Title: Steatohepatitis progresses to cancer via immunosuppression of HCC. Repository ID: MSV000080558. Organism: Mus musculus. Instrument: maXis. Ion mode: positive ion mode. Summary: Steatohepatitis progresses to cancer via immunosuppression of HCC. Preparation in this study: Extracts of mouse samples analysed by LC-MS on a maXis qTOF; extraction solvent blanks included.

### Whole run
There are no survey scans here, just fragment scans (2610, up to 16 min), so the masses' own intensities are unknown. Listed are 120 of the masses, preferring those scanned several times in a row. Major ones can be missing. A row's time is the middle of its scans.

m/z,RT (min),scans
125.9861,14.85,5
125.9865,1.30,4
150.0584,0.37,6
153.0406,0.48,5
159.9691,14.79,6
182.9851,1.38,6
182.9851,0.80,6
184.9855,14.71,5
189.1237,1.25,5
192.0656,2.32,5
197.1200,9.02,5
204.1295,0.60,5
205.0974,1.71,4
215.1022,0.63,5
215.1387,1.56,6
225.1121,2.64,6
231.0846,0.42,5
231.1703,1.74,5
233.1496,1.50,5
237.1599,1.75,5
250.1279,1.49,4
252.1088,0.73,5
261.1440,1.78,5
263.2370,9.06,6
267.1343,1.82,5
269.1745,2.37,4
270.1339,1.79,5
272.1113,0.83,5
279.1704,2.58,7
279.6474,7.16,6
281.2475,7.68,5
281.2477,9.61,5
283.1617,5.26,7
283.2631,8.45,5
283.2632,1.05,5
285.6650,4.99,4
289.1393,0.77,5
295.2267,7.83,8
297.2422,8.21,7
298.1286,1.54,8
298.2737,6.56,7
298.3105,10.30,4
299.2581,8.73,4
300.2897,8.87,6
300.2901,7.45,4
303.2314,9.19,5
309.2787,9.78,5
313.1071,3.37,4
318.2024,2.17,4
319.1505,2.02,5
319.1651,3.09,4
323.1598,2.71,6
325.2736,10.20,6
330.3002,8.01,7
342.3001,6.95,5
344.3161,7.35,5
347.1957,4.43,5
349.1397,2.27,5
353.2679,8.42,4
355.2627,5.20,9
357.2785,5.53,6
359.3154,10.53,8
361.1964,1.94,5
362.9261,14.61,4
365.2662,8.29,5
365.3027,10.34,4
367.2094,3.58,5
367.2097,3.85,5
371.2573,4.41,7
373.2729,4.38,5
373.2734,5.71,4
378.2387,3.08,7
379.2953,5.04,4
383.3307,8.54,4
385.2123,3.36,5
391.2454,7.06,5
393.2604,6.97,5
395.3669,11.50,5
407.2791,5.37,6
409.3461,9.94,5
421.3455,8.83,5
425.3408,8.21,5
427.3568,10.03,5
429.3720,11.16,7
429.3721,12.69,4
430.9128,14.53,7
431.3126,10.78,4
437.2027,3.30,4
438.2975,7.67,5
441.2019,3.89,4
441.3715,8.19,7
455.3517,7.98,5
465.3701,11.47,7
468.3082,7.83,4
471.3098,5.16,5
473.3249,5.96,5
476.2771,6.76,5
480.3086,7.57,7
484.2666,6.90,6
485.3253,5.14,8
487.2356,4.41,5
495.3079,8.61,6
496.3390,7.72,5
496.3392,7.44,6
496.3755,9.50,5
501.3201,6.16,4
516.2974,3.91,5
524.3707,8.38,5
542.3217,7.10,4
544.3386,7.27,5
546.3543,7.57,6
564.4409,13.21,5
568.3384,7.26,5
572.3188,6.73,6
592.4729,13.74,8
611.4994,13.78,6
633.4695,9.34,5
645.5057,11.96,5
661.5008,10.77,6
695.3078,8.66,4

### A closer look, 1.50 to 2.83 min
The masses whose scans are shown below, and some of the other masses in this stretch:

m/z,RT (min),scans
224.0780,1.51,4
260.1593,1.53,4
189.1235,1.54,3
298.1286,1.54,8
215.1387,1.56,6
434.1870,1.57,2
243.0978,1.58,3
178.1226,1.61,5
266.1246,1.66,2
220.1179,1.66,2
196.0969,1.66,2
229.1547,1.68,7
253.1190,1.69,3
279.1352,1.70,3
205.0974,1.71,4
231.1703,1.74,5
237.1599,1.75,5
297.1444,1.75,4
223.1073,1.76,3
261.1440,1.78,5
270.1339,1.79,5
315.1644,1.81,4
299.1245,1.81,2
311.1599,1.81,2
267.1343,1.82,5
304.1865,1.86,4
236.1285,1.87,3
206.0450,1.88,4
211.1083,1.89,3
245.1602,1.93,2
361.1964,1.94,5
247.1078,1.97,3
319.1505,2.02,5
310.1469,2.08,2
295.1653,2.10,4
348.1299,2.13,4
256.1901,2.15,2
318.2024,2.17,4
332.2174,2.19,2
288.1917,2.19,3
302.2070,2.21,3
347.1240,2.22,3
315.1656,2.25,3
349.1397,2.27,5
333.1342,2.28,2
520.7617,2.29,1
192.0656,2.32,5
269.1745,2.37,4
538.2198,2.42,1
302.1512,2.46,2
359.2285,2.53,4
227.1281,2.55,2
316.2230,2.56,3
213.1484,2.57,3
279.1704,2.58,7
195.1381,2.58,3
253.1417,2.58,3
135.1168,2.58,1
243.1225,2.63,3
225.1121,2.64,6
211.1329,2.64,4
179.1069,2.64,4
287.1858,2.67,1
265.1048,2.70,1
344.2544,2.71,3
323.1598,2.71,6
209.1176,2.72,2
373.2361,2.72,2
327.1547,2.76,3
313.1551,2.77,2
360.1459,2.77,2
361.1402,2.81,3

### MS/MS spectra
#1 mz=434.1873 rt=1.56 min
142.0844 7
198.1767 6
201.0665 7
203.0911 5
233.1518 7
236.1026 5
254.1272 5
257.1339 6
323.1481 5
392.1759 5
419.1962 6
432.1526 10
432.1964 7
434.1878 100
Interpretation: C17H32N5O4S2+; most likely C17H31N5O4S2 as [M+H]+. No structure assigned. This scan alone may not settle the call.

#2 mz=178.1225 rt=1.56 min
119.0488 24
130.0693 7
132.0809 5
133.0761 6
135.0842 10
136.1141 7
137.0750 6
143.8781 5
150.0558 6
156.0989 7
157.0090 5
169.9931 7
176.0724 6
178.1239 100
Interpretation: Assigned product ions: 132.0809 C9H10N+, 119.0488 C8H7O+. C11H16NO+; most likely C11H15NO as [M+H]+. No structure assigned.

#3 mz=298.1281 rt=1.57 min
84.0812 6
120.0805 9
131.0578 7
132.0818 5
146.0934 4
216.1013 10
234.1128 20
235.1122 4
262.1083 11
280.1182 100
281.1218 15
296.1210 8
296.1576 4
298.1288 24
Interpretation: Assigned ions: 280.1182 C14H18NO5+, 234.1128 C13H16NO3+. C14H20NO6+; most likely C14H19NO6 as [M+H]+. No structure assigned. Class: Carboxylic acids and derivatives.
Possible structures for C14H19NO6 [M+H]+ (probability): O=C(O)C(Cc1ccccc1)NCC1(O)OCC(O)C1O 0.24; O=C(O)C(Cc1ccccc1)NCC(=O)C(O)C(O)CO 0.19; other 0.57

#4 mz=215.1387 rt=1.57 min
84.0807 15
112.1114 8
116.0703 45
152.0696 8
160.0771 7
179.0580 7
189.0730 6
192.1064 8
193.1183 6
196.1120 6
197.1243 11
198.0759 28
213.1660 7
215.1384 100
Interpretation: Fragment formulas: 116.0703 C5H10NO2+, 112.1114 C7H14N+, 84.0807 C5H10N+. C10H19N2O3+; most likely C10H18N2O3 as [M+H]+. No structure assigned.

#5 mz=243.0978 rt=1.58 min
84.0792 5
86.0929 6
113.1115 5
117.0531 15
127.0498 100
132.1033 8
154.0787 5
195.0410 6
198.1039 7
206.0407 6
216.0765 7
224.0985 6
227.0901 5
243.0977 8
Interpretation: C10H15N2O5+; most likely C10H14N2O5 as [M+H]+. No structure assigned.
Possible structures for C10H14N2O5 [M+H]+ (probability): Thymidine, Cc1cn(C2CC(O)C(CO)O2)c(=O)[nH]c1=O 0.25; other 0.75

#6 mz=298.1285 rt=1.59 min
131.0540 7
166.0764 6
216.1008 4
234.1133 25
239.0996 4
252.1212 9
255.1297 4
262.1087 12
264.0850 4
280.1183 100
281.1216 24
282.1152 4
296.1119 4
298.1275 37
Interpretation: C14H20NO6+; most likely C14H19NO6 as [M+H]+. No structure assigned.

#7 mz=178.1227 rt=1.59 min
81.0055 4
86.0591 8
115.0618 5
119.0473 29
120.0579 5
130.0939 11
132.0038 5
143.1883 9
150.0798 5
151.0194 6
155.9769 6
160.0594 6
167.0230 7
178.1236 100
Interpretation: The ion is C11H16NO+. This scan alone may not settle the call.

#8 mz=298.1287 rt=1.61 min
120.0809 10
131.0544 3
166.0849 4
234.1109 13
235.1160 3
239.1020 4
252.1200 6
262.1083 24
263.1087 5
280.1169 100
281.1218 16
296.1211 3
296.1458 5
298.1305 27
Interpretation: The ion is C14H20NO6+. This scan alone may not settle the call.

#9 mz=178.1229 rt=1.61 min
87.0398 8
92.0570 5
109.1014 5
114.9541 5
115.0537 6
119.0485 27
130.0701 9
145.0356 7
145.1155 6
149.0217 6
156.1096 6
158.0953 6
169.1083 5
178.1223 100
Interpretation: The ion is C11H16NO+. This scan alone may not settle the call.

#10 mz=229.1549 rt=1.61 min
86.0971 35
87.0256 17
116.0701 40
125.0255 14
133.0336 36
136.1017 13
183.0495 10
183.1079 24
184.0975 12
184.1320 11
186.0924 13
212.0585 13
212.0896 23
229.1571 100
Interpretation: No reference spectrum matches. No formula scored well. Losses from the precursor: C2H7N to 184.0975. Low-mass fragments fit 116.0701 C5H10NO2+.

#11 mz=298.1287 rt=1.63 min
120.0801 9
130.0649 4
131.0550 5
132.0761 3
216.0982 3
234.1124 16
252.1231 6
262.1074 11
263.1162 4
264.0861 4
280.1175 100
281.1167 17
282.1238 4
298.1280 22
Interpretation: Peaks explained: 280.1175 C14H18NO5+, 262.1074 C14H16NO4+, 234.1124 C13H16NO3+. C14H20NO6+; most likely C14H19NO6 as [M+H]+. No structure assigned.
Possible structures for C14H19NO6 [M+H]+ (probability): O=C(O)C(Cc1ccccc1)NCC1(O)OCC(O)C1O 0.24; O=C(O)C(Cc1ccccc1)NCC(=O)C(O)C(O)CO 0.19; other 0.57

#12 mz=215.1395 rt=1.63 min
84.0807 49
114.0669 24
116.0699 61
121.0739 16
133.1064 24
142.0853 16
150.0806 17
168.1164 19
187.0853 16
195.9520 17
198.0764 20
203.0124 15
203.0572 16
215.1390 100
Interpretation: The ion is C10H19N2O3+. This scan alone may not settle the call.

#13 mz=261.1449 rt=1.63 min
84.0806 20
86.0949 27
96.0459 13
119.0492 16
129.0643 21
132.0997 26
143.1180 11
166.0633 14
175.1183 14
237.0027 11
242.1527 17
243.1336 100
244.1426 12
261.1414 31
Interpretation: C11H21N2O5+; most likely C11H20N2O5 as [M+H]+. No structure assigned. This scan alone may not settle the call.
Possible structures for C11H20N2O5 [M+H]+ (probability): gamma-Glutamylleucine, CC(C)CC(NC(=O)CCC(N)C(=O)O)C(=O)O 0.24; Glu-Leu, CC(C)CC(NC(=O)C(N)CCC(=O)O)C(=O)O 0.13; glutamylisoleucine, CCC(C)C(NC(=O)C(N)CCC(=O)O)C(=O)O 0.03; 2-[[(4S)-4-amino-4-carboxybutanoyl]amino]hexanoic acid, CCCCC(NC(=O)CCC(N)C(=O)O)C(=O)O 0.03; other 0.57

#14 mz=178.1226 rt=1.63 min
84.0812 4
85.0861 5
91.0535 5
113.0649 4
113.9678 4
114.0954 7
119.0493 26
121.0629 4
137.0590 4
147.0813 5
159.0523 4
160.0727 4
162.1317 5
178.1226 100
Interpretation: C11H16NO+; most likely C11H15NO as [M+H]+. No structure assigned.

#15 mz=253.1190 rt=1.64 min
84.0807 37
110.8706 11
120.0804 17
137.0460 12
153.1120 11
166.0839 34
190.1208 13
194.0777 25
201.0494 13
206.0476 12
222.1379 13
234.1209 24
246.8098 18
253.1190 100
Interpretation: Tentative composition C12H17N2O4+. This scan alone may not settle the call.

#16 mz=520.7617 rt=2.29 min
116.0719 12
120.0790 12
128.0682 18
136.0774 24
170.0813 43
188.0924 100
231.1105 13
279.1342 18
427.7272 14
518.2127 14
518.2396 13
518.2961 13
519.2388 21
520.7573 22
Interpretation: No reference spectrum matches. No formula scored well. Low-mass fragments fit 170.0813 C8H12NO3+.

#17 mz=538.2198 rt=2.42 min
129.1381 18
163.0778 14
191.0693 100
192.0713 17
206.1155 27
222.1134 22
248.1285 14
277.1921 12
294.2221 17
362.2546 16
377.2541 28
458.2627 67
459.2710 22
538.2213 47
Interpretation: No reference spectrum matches. No formula scored well. Losses from the precursor: SO3 to 458.2627. Low-mass fragments fit 129.1381 C7H17N2+.

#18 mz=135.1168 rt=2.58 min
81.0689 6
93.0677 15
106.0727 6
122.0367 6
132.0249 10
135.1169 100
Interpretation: The ion is C10H15+.

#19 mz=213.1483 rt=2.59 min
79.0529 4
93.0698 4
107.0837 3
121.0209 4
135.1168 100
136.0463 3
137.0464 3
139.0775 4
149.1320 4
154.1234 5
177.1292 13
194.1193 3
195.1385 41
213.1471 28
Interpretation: C12H21O3+; most likely C12H20O3 as [M+H]+. No structure assigned. This scan alone may not settle the call.
Possible structures for C12H20O3 [M+H]+ (probability): cucurbic acid, CCC=CCC1C(O)CCC1CC(=O)O 0.44; CCC=CCC1CCC(O)C1CC(=O)O 0.04; CCCCCC12OC(=O)CC1CCC2O 0.03; other 0.49

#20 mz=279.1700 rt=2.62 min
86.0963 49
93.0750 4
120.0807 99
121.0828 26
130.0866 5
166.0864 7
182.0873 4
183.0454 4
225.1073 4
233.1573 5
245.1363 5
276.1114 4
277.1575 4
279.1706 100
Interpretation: C15H23N2O3+; most likely C15H22N2O3 as [M+H]+. No structure assigned. This scan alone may not settle the call.

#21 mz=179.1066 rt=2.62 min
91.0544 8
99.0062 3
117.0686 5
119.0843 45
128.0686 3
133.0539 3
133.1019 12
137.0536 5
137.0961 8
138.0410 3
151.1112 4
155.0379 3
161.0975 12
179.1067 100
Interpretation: The ion is C11H15O2+. This scan alone may not settle the call.

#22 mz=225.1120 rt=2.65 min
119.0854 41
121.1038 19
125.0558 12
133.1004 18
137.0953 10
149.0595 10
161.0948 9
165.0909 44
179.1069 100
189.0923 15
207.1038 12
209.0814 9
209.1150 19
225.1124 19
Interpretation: Assigned product ions: 179.1069 C11H15O2+, 165.0909 C10H13O2+, 119.0854 C9H11+. C12H17O4+; most likely C12H16O4 as [M+H]+. No structure assigned.

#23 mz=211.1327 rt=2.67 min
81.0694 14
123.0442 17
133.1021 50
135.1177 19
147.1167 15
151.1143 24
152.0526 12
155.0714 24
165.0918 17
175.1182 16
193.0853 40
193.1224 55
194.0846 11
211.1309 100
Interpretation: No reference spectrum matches. No formula scored well. Losses from the precursor: H2O to 193.1224, C2H6O to 165.0918, CH2O2 + H2O to 147.1167. Low-mass fragments fit 147.1167 C11H15+, 123.0442 C7H7O2+, 81.0694 C6H9+.

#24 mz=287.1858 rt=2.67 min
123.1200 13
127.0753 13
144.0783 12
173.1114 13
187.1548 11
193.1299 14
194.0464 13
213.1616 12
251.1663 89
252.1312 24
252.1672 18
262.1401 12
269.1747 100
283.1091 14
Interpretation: The ion is C15H27O5+. This scan alone may not settle the call.

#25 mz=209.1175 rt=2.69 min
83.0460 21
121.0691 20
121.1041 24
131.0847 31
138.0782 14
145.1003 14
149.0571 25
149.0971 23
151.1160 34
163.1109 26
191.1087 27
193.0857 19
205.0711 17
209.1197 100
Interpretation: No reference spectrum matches. No formula scored well. Losses from the precursor: C2H4O2 to 149.0971.

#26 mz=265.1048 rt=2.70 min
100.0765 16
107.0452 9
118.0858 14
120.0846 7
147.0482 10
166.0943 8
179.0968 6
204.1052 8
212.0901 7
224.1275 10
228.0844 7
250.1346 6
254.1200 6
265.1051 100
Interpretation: Tentative composition C12H18NaO5+. Another ion of the same compound would help confirm this.

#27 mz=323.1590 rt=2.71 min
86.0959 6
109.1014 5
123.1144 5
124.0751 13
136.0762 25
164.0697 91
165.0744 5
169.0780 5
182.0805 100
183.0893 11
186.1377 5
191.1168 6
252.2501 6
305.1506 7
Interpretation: Tentative composition C16H23N2O5+.

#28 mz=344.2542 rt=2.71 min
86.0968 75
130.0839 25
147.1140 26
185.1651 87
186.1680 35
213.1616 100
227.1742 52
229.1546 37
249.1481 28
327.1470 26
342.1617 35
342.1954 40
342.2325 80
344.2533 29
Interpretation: The ion is C17H34N3O4+. This scan alone may not settle the call.

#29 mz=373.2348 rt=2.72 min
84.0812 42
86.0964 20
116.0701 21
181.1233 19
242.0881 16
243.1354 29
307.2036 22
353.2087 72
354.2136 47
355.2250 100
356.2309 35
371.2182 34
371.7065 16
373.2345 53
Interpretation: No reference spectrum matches. No formula scored well. Losses from the precursor: H2O to 355.2250. Low-mass fragments fit 116.0701 C5H10NO2+, 86.0964 C5H12N+, 84.0812 C5H10N+. Often a marker: 86.0964 (leucine or isoleucine immonium), 84.0812 (lysine or pipecolate immonium); isomers are possible.

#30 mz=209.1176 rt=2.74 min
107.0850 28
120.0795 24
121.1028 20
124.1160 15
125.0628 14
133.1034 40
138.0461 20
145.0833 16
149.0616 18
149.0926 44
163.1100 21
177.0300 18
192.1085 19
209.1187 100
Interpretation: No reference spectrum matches. No formula scored well. Low-mass fragments fit 107.0850 C8H11+.

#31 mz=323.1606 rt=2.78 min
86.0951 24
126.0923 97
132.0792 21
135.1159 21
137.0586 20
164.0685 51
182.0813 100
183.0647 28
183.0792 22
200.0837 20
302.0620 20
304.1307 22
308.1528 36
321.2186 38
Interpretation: Tentative composition C16H23N2O5+. This scan alone may not settle the call.

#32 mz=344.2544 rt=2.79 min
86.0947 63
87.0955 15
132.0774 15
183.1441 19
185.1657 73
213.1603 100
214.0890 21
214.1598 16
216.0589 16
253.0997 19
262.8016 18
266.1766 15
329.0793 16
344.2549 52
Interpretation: Tentative composition C17H34N3O4+. This scan alone may not settle the call.

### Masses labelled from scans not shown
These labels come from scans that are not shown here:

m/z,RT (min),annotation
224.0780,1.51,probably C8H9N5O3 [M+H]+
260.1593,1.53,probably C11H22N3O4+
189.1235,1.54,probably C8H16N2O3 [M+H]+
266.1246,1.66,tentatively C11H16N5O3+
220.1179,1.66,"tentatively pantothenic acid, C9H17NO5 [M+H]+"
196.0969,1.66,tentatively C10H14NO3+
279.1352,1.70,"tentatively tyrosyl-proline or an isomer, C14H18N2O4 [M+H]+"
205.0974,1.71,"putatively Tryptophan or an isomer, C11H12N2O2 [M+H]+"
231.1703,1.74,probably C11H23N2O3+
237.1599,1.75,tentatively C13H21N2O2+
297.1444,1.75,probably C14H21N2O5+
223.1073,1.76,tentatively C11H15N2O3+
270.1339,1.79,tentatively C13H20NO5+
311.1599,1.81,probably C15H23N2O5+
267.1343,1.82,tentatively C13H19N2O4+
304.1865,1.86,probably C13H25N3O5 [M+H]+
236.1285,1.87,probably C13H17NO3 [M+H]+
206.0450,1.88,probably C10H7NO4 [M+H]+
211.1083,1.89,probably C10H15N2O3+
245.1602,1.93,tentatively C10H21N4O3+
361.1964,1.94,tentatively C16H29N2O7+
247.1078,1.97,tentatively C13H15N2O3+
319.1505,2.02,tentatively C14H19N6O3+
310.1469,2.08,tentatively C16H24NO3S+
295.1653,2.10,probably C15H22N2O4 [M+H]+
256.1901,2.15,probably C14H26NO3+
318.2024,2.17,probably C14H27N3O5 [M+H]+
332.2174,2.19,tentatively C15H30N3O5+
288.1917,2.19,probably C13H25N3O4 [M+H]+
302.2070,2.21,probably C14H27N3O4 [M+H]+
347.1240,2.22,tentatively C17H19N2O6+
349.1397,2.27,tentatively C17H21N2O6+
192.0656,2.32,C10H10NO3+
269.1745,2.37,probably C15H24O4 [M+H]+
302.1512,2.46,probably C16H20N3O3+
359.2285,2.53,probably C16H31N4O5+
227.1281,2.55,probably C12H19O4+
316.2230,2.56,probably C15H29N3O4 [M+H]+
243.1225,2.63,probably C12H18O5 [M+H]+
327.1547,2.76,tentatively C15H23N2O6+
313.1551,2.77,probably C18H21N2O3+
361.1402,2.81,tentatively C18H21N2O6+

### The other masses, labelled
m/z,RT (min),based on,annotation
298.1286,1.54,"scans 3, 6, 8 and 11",probably C14H19NO6 [M+H]+
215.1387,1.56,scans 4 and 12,probably C10H18N2O3 [M+H]+
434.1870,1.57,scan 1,probably C17H31N5O4S2 [M+H]+
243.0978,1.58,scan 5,probably C10H14N2O5 [M+H]+
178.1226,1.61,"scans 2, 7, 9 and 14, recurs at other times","probably C11H15NO [M+H]+ (perhaps background, or a peak's tail)"
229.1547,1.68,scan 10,not assigned
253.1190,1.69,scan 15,tentatively C12H17N2O4+
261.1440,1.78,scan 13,probably C11H20N2O5 [M+H]+
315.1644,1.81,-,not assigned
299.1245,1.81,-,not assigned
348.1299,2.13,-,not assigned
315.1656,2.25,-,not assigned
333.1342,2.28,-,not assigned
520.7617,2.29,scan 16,not assigned
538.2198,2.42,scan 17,not assigned
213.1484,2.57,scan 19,probably C12H20O3 [M+H]+
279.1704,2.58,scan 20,probably C15H22N2O3 [M+H]+
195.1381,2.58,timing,probably [M+H-H2O]+ of the molecule that gives 213.1484 (C12H20O3)
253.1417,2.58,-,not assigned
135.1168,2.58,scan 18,probably C10H15+
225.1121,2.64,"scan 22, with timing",probably [M+H-H2O]+ of the molecule that gives 243.1225 (C12H18O5)
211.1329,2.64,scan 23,not assigned
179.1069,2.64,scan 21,probably C11H15O2+
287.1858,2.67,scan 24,probably C15H27O5+
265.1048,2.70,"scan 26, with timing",probably [M+Na]+ of the molecule that gives 243.1225 (C12H18O5)
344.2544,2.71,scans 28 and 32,probably C17H34N3O4+
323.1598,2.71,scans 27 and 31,tentatively C16H23N2O5+
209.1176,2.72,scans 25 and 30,not assigned
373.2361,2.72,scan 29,not assigned
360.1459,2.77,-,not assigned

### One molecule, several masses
- At 2.57 min, 2 masses probably come from one molecule, C12H20O3: 213.1484 [M+H]+ and 195.1381 [M+H-H2O]+.
- At 2.63 min, 3 masses probably come from one molecule, C12H18O5: 243.1225 [M+H]+, 265.1048 [M+Na]+ and 225.1121 [M+H-H2O]+.